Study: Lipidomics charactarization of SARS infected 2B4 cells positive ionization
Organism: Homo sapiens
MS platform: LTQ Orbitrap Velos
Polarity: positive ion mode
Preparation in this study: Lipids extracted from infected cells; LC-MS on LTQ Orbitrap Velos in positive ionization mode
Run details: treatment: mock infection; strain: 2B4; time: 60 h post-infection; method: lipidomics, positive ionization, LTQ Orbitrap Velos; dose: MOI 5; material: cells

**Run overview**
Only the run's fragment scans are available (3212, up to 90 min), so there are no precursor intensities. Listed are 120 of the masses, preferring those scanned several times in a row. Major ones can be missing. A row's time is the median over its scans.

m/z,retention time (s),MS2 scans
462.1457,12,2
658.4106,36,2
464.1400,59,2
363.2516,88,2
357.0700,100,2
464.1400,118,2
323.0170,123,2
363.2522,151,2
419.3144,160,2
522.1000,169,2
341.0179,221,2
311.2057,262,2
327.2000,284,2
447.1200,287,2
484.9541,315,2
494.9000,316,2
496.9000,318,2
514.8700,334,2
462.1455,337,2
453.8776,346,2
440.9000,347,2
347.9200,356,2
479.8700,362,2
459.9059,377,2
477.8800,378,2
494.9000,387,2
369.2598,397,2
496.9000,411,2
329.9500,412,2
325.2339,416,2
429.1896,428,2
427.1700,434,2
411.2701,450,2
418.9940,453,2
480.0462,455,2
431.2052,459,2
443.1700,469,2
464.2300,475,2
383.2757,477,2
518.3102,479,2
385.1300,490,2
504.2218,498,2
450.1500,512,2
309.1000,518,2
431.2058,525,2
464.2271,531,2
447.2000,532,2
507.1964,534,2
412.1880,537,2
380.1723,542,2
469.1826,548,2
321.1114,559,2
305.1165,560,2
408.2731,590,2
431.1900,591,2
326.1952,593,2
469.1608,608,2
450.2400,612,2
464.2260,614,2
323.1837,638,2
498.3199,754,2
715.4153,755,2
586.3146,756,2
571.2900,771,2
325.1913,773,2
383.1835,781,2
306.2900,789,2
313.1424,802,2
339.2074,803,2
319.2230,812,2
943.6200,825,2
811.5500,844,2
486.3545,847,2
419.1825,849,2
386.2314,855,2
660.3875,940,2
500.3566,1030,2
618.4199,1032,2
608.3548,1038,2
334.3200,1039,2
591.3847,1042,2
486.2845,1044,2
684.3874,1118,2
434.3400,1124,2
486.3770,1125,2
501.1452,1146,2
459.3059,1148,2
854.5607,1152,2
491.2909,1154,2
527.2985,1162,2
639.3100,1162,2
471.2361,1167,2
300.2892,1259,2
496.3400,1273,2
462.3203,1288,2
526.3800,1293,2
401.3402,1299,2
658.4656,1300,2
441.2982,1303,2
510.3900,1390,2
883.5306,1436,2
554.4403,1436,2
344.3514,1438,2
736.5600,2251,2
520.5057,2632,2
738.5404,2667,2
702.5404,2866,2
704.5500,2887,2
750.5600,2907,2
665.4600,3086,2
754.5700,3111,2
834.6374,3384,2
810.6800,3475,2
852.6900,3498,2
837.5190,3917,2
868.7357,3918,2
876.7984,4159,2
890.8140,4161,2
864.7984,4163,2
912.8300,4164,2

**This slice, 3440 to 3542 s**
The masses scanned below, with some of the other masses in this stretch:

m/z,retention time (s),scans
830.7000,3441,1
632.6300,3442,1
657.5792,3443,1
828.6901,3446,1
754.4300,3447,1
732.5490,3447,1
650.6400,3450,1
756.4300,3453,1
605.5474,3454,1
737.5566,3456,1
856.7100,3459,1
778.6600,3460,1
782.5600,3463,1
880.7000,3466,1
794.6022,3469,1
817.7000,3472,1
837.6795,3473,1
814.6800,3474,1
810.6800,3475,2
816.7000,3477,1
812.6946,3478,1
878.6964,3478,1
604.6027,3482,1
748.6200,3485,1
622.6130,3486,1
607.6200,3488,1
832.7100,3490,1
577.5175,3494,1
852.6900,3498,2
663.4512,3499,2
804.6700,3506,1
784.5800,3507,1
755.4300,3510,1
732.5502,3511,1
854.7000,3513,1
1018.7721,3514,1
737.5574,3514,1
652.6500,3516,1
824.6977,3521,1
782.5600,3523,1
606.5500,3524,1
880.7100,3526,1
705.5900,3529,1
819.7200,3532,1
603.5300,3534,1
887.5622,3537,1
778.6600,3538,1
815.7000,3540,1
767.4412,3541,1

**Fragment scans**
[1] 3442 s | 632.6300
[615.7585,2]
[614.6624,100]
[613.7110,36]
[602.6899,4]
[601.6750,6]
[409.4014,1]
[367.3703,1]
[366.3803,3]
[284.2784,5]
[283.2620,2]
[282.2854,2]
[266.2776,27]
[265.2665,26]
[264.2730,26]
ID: The ion is C42H82NO2+. A better scan would help confirm this. Much of the strong signal is not assigned to this ion.

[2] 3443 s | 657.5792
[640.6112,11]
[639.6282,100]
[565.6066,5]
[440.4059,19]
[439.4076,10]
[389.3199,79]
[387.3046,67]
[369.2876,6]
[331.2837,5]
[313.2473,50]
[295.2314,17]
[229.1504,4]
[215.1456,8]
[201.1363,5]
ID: Tentative composition C43H77O4+. A better scan would help confirm this. Much of the strong signal is not assigned to this ion.

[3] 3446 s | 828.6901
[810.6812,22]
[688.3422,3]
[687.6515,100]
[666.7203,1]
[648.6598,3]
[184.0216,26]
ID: Neutral losses: H2O to 810.6812. Tentatively the lipid HexCer 42:1;O3 (C48H93NO9, [M+H]+). Confidence 0.63.

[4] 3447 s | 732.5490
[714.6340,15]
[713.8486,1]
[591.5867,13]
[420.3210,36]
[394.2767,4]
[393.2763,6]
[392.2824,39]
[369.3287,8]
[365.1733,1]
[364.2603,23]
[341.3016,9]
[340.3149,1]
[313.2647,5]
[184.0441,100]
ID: Tentative formulas, best first: C40H79NO8P+ 0.37.

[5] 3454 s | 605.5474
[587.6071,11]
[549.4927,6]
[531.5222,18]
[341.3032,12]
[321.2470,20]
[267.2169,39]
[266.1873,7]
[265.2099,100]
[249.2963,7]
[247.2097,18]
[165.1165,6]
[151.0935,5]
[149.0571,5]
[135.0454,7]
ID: Tentative composition C39H73O4+. A better scan would help confirm this.

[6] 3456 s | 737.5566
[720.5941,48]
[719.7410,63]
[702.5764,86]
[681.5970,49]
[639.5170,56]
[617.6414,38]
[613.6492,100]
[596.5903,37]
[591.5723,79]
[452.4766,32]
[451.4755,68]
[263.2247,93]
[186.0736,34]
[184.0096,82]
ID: Tentative composition C42H78N2O6P+. A better scan would help confirm this.

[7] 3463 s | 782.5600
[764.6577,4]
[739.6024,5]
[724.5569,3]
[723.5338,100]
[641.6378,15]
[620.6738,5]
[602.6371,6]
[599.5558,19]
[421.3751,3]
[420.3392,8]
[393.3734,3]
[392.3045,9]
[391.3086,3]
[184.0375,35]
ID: Tentatively the lipid PC 34:1 (C42H82NO8P, [M+Na]+). A better scan would help confirm this. Confidence 0.68.

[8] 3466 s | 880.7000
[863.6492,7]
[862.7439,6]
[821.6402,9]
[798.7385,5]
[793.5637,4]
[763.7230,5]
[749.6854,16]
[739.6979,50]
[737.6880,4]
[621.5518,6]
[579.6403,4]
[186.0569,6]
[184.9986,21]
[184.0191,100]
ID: Tentative composition C52H99NO7P+. A better scan would help confirm this.

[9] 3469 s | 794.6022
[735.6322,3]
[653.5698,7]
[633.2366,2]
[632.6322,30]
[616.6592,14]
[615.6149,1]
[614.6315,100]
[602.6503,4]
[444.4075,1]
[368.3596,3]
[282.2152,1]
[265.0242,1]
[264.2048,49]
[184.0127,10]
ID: Likely formula C46H84NO7P ([M+H]+, ion C46H85NO7P+). Confidence 0.73. Likely class: Glycerophospholipids. A better scan would help confirm this.

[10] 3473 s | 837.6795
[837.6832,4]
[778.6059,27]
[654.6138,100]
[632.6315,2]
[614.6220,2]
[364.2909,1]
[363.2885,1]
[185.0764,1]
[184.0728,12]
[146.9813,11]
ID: Neutral losses: C3H9N to 778.6059. Likely the lipid SM 42:1;O2 (C47H95N2O6P, [M+Na]+). Confidence 0.81.

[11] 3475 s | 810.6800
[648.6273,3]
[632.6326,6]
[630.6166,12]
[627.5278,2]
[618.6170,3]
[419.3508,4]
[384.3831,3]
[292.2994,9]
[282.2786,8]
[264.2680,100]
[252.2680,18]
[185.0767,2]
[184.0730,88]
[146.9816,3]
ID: Lipid: HexCer 18:1;O2/24:1 (C48H91NO8, [M+H]+).

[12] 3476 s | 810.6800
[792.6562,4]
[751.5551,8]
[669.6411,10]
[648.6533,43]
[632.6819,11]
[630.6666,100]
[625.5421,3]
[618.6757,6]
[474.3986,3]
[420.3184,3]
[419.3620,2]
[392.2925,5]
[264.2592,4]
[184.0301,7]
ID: The ion is C48H92NO8+. Confidence 0.98. Likely class: Sphingolipids. A better scan would help confirm this.

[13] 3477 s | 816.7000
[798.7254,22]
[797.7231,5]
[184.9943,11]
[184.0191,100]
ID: Tentative composition C47H96N2O6P+. What was isolated is the M+1 isotope of that ion.

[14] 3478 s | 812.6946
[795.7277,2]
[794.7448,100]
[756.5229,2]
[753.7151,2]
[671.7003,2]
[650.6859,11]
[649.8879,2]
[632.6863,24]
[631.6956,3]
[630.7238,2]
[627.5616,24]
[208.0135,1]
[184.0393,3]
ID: The ion is C48H94NO8+. A better scan would help confirm this. Much of the strong signal is not assigned to this ion.

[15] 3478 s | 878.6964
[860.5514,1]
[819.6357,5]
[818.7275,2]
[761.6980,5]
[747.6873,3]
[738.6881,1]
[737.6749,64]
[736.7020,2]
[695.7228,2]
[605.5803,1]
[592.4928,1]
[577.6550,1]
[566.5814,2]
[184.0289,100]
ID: Neutral losses: C2H8NO4P to 737.6749. Tentative composition C52H97NO7P+. A better scan would help confirm this. Confidence 0.65.

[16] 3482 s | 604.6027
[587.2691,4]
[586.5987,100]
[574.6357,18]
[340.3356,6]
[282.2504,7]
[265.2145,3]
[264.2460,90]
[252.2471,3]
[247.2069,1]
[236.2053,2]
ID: Neutral losses: H2O to 586.5987. The ion is C40H78NO2+. A better scan would help confirm this.

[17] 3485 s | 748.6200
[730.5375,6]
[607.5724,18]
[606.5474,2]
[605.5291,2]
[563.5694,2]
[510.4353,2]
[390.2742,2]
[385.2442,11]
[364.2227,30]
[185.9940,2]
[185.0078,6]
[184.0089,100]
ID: Tentative composition C42H87NO7P+. A better scan would help confirm this.

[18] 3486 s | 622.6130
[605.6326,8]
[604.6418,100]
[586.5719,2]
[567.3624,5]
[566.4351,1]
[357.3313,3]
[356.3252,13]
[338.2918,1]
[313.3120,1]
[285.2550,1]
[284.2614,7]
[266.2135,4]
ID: Tentative composition C40H80NO3+.

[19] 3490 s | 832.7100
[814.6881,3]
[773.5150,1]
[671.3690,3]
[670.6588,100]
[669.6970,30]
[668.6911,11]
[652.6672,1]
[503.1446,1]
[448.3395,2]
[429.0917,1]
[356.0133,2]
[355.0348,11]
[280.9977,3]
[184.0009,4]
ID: Neutral losses: C6H10O5 to 670.6588. Tentatively the lipid HexCer 42:0;O3 (C48H95NO9, [M+H]+). What was isolated is the M+2 isotope of that ion. Confidence 0.62.

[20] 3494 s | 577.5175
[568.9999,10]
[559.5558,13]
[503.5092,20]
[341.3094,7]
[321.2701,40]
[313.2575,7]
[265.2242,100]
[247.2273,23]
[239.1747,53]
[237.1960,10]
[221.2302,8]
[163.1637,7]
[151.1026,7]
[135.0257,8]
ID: The ion is C37H69O4+. A better scan would help confirm this.

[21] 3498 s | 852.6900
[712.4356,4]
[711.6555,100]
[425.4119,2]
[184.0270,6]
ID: Tentative composition C50H95NO7P+. A better scan would help confirm this. Confidence 0.59.

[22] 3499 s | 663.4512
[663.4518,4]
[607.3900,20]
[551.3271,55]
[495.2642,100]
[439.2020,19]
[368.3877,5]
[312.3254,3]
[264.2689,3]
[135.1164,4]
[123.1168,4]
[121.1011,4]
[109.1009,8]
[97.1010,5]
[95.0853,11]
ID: Level 3: C42H63O4P | [M+H]+ | Tris(2,4-di-tert-butylphenyl)phosphate or isomer | CC(C)(C)c1ccc(OP(=O)(Oc2ccc(C(C)(C)C)cc2C(C)(C)C)Oc2ccc(C(C)(C)C)cc2C(C)(C)C)c(C(C)(C)C)c1. (Organic phosphoric acids and derivatives)

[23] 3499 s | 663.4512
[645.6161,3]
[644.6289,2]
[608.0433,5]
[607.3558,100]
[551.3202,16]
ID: The ion is C42H64O4P+. A better scan would help confirm this. Much of the strong signal is not assigned to this ion.

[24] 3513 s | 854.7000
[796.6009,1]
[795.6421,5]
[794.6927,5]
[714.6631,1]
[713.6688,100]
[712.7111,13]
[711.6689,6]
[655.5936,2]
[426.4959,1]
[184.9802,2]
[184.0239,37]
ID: Tentative composition C50H97NO7P+. A better scan would help confirm this. Confidence 0.75.

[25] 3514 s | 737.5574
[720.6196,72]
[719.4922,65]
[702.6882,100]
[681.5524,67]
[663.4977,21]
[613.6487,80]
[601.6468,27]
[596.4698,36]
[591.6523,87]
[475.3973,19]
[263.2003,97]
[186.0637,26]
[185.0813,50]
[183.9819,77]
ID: Tentative composition C42H78N2O6P+. A better scan would help confirm this.

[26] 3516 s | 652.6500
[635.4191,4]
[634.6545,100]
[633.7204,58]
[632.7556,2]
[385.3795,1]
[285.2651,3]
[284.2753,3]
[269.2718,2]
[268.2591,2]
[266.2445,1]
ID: Tentative composition C42H84NO3+. What was isolated is the M+2 isotope of that ion.

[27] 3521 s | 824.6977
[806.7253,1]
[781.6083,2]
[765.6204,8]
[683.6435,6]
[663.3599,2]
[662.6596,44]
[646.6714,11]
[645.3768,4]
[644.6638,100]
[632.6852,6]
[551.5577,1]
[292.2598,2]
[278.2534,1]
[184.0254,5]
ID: Tentatively the lipid HexCer 43:2;O2 (C49H93NO8, [M+H]+). A better scan would help confirm this. Confidence 0.62.

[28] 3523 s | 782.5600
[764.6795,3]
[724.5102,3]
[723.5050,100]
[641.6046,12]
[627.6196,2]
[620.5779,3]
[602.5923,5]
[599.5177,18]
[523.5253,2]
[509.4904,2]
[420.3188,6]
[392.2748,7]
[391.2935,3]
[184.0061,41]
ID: Tentative composition C42H82NNaO8P+. A better scan would help confirm this. Much of the strong signal is not assigned to this ion.

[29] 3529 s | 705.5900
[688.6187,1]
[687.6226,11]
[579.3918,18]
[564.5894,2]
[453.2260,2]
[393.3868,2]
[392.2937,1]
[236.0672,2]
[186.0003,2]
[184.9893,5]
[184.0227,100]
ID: Tentative composition C39H82N2O6P+. A better scan would help confirm this.

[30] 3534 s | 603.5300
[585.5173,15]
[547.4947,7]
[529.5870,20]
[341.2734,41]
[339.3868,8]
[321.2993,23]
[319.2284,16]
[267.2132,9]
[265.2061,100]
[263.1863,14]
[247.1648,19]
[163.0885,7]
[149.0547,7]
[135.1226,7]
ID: Neutral losses: H2O to 585.5173. The ion is C39H71O4+. A better scan would help confirm this.

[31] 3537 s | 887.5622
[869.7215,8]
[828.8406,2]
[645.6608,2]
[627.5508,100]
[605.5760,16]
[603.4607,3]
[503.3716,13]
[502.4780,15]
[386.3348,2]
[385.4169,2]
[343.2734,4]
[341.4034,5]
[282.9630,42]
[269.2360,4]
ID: Tentatively the lipid PI 38:4 (C47H83O13P, [M+H]+). A better scan would help confirm this. Confidence 0.64.

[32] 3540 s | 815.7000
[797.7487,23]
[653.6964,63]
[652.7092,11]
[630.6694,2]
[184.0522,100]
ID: Tentative composition C47H96N2O6P+. A better scan would help confirm this. Confidence 0.82.

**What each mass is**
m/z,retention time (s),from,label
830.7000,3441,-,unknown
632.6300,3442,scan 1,probably C42H82NO2+ (the spectrum may be mixed)
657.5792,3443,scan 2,tentatively C43H77O4+ (the spectrum may be mixed)
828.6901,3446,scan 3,"tentatively HexCer 42:1;O3, C48H93NO9 [M+H]+"
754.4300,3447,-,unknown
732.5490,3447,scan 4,unknown
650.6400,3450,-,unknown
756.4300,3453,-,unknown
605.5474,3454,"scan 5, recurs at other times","tentatively C39H73O4+ (perhaps background, or a peak's tail)"
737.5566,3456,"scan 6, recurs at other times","tentatively C42H78N2O6P+ (perhaps background, or a peak's tail)"
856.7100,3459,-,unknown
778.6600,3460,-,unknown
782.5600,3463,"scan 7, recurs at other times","tentatively PC 34:1, C42H82NO8P [M+Na]+ (perhaps background, or a peak's tail)"
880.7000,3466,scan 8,tentatively C52H99NO7P+
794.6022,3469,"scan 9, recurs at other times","probably C46H84NO7P [M+H]+ (perhaps background, or a peak's tail)"
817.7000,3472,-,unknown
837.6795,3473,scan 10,"likely SM 42:1;O2, C47H95N2O6P [M+Na]+"
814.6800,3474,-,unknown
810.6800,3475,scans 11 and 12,"HexCer 18:1;O2/24:1, C48H91NO8 [M+H]+"
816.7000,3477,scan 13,perhaps an isotope peak of C47H96N2O6P+
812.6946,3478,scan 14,probably C48H94NO8+ (the spectrum may be mixed)
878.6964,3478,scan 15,tentatively C52H97NO7P+
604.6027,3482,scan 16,probably C40H78NO2+
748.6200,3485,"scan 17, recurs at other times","tentatively C42H87NO7P+ (perhaps background, or a peak's tail)"
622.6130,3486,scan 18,tentatively C40H80NO3+
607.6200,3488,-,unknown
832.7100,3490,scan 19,perhaps an isotope peak of C48H96NO9+
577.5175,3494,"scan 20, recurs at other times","probably C37H69O4+ (perhaps background, or a peak's tail)"
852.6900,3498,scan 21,tentatively C50H95NO7P+
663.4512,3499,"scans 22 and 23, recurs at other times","tentatively Tris(2,4-di-tert-butylphenyl)phosphate or an isomer, C42H63O4P [M+H]+, usually a lab contaminant (perhaps background, or a peak's tail)"
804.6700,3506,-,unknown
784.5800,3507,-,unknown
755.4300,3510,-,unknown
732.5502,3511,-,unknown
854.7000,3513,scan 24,tentatively C50H97NO7P+
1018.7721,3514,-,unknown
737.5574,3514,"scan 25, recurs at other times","tentatively C42H78N2O6P+ (perhaps background, or a peak's tail)"
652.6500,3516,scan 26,perhaps an isotope peak of C42H84NO3+
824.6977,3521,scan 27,"tentatively HexCer 43:2;O2, C49H93NO8 [M+H]+"
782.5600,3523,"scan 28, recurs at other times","tentatively C42H82NNaO8P+ (the spectrum may be mixed) (perhaps background, or a peak's tail)"
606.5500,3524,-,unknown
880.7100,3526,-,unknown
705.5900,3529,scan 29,tentatively C39H82N2O6P+
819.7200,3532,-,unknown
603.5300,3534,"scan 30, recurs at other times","probably C39H71O4+ (perhaps background, or a peak's tail)"
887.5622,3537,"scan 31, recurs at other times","tentatively PI 38:4, C47H83O13P [M+H]+ (perhaps background, or a peak's tail)"
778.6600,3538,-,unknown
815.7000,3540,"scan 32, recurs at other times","tentatively C47H96N2O6P+ (perhaps background, or a peak's tail)"
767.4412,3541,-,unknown